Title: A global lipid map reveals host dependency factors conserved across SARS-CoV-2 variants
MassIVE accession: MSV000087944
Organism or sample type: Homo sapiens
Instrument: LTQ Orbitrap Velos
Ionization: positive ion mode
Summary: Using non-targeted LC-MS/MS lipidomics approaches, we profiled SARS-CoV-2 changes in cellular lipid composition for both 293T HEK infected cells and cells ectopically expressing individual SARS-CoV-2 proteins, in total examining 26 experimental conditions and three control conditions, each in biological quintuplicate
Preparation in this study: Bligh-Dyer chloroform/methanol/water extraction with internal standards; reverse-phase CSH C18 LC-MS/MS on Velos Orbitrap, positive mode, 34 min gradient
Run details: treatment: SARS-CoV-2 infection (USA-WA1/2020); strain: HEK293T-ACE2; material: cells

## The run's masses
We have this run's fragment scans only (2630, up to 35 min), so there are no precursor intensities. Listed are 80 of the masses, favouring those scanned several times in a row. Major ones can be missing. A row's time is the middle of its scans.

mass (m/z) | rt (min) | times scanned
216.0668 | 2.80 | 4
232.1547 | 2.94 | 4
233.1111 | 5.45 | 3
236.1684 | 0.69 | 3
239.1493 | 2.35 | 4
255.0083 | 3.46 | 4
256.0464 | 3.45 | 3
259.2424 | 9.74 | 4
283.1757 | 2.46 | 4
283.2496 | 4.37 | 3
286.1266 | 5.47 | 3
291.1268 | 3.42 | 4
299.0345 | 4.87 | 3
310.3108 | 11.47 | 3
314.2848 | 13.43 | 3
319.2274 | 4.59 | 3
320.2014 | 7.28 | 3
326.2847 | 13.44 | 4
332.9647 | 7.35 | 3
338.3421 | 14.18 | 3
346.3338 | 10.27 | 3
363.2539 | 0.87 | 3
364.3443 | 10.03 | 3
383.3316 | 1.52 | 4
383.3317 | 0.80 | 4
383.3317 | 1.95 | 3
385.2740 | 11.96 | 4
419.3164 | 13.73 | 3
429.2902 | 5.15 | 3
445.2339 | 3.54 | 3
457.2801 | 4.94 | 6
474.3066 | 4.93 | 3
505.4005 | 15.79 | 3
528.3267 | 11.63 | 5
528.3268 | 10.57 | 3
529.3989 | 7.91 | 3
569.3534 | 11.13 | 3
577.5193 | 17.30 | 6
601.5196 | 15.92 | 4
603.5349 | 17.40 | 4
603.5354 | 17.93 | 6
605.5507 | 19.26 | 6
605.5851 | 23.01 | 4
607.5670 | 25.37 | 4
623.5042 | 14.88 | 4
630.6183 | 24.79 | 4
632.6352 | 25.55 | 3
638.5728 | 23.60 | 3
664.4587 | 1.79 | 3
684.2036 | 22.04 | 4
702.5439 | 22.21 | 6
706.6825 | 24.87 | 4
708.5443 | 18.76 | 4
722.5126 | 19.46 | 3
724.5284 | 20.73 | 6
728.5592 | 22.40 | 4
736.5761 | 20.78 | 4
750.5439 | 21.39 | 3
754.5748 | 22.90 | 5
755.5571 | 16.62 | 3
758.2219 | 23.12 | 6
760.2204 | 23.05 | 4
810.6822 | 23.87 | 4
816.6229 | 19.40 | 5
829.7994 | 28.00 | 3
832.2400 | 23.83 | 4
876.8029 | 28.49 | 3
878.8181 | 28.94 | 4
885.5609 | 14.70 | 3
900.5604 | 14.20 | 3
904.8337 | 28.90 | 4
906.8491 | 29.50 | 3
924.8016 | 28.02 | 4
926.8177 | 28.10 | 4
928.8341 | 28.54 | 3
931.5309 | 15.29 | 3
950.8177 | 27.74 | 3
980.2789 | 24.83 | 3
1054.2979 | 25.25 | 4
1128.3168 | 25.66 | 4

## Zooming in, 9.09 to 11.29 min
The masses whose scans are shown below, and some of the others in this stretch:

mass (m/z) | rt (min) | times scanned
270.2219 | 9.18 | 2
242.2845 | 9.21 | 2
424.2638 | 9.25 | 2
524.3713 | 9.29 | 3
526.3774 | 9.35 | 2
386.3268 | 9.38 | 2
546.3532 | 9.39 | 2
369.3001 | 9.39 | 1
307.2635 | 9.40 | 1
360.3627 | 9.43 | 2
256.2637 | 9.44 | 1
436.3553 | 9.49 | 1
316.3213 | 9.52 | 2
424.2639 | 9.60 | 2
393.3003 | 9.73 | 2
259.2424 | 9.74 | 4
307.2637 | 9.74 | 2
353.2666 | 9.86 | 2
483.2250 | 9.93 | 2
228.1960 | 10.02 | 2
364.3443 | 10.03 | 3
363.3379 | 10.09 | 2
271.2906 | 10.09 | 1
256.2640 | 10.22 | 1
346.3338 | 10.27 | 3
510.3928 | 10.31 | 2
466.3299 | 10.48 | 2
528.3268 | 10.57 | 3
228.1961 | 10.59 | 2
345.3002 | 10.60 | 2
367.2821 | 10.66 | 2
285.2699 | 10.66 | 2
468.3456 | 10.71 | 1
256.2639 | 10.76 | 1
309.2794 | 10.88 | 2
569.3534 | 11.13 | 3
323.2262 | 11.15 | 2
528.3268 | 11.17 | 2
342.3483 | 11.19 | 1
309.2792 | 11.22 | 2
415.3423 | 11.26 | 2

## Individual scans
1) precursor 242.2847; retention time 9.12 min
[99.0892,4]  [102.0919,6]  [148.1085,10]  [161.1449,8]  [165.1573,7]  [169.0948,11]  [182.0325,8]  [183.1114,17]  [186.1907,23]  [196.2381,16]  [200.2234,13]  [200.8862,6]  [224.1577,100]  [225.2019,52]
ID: Best ion formula, uncertain: C16H36N+. Some main peaks are unassigned, so the spectrum may be mixed.

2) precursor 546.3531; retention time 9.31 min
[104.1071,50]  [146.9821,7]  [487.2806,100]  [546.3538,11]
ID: Likely the lipid LPC 18:0 (C26H54NO7P, [M+Na]+). (p = 0.70).
Peak assignments: 104.1071: C5H14NO+ | 146.9821: C2H5NaO4P+ | 487.2806: C23H45NaO7P+ loss of C3H9N | 546.3538: precursor

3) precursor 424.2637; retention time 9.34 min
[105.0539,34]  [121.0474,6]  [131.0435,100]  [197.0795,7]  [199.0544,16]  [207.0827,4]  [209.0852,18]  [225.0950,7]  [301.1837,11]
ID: The ion is C30H34NO+. A better scan would help confirm this. Some main peaks are unassigned, so the spectrum may be mixed.

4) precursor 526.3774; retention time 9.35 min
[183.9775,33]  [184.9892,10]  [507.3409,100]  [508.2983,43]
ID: Best ion formula, uncertain: C26H55NO7P+. What was isolated is the M+2 isotope of that ion.

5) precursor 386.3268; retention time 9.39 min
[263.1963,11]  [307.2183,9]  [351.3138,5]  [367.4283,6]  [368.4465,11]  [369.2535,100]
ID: Best ion formula, uncertain: C22H44NO4+. Some main peaks are unassigned, so the spectrum may be mixed.

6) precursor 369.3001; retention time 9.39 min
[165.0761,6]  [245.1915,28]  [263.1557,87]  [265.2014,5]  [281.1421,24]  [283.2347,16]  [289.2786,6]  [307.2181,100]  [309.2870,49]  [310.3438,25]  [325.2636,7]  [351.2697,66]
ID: The ion is C22H41O4+. A better scan would help confirm this. Some main peaks are unassigned, so the spectrum may be mixed.

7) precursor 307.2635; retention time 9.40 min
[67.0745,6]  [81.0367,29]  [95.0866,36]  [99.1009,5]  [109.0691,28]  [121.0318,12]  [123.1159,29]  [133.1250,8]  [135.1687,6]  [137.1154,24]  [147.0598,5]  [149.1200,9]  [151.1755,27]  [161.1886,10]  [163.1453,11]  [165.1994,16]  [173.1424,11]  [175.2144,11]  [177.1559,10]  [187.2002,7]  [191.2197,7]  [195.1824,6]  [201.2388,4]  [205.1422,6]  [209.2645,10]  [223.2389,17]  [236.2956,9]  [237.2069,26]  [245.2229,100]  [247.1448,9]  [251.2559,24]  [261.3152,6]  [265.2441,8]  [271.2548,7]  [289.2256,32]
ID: Best ion formula, uncertain: C20H35O2+. Some main peaks are unassigned, so the spectrum may be mixed.

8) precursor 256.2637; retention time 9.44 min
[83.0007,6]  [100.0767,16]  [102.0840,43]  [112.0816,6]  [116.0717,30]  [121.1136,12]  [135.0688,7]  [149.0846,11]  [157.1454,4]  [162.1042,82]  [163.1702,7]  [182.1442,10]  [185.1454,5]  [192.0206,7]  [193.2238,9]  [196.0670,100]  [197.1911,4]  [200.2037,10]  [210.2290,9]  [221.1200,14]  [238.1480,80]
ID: Best ion formula, uncertain: C16H34NO+. A better scan would help confirm this. Some main peaks are unassigned, so the spectrum may be mixed.

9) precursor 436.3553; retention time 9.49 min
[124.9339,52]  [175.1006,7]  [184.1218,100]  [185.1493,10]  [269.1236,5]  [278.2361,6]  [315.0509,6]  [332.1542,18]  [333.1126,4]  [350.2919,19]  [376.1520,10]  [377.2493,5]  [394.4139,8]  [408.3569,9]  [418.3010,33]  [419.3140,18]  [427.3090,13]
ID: Best ion formula, uncertain: C23H51NO4P+. A better scan would help confirm this.

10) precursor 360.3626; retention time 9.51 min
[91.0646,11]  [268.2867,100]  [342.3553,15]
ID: The ion is C25H46N+. A better scan would help confirm this. Some main peaks are unassigned, so the spectrum may be mixed.

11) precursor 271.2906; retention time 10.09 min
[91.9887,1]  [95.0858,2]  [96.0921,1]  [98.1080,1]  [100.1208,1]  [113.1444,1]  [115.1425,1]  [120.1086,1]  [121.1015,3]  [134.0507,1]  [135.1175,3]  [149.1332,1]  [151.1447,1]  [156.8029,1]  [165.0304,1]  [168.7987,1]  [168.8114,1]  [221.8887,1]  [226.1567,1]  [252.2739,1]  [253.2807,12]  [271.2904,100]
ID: Mass differences fit H2O to 253.2807.

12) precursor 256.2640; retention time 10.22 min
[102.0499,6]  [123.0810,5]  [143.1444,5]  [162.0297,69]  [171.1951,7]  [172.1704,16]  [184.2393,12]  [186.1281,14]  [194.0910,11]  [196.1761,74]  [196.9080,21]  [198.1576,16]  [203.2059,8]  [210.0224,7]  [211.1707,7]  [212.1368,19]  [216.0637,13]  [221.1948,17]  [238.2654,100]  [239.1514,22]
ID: Small ions: 172.1704 C10H22NO+.

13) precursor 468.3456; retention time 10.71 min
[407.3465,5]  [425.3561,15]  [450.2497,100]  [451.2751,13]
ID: Best ion formula, uncertain: C23H51NO6P+. A better scan would help confirm this. Some main peaks are unassigned, so the spectrum may be mixed.

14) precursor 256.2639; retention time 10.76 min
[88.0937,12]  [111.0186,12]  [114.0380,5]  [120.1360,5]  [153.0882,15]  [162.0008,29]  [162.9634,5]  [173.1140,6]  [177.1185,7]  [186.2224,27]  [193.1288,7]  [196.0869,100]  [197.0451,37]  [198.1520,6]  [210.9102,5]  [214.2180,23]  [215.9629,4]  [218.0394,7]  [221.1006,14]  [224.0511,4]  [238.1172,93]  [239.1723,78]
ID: Best ion formula, uncertain: C16H34NO+. Some main peaks are unassigned, so the spectrum may be mixed.

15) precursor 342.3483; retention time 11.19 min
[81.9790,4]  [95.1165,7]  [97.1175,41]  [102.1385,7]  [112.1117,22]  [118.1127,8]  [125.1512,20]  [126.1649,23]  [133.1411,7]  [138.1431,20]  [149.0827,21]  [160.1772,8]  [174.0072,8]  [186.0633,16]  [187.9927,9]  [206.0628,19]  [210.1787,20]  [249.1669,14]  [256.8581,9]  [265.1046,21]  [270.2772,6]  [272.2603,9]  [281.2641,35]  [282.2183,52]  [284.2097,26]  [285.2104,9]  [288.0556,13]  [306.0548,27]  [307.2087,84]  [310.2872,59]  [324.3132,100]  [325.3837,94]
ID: Small ions: 112.1117 C7H14N+.

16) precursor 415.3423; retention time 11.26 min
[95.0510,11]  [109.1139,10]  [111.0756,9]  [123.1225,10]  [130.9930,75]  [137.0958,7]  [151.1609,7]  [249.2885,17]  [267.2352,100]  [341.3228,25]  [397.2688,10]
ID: The ion is C24H47O5+. A better scan would help confirm this. Some main peaks are unassigned, so the spectrum may be mixed.

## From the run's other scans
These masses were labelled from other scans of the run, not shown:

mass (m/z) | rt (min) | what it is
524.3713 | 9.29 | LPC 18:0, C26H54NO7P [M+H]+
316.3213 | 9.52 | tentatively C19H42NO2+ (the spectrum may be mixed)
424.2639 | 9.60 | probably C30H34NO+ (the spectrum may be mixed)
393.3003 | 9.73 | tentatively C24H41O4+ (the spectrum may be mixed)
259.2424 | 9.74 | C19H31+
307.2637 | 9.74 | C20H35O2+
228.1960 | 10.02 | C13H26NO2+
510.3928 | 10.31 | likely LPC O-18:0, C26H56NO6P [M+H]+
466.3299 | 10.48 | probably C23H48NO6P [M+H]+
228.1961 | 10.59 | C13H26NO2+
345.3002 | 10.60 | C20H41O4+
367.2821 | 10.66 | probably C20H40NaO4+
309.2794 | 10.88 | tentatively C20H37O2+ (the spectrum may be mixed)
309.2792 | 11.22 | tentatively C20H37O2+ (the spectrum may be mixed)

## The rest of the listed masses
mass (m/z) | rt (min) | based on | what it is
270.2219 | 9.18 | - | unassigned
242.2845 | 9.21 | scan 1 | tentatively C16H36N+ (the spectrum may be mixed)
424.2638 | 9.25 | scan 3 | probably C30H34NO+ (the spectrum may be mixed)
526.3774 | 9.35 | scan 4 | perhaps an isotope peak of C26H55NO7P+
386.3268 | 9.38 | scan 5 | tentatively C22H44NO4+ (the spectrum may be mixed)
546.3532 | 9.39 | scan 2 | likely LPC 18:0, C26H54NO7P [M+Na]+
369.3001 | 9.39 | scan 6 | probably C22H41O4+ (the spectrum may be mixed)
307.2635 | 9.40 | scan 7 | tentatively C20H35O2+ (the spectrum may be mixed)
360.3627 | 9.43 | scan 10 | probably C25H46N+ (the spectrum may be mixed)
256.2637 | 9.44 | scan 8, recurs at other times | tentatively C16H34NO+ (the spectrum may be mixed) (perhaps background, or a peak's tail)
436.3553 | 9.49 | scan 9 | tentatively C23H51NO4P+
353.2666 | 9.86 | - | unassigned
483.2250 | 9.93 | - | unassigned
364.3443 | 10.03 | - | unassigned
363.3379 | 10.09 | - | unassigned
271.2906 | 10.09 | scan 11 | unassigned
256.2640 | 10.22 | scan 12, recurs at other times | unassigned (perhaps background, or a peak's tail)
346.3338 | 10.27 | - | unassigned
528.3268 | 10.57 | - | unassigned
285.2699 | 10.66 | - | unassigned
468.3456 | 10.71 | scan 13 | tentatively C23H51NO6P+ (the spectrum may be mixed)
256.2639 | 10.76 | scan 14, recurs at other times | tentatively C16H34NO+ (the spectrum may be mixed) (perhaps background, or a peak's tail)
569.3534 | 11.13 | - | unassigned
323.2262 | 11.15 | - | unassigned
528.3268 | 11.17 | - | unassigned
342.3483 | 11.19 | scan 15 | unassigned
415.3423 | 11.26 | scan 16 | probably C24H47O5+ (the spectrum may be mixed)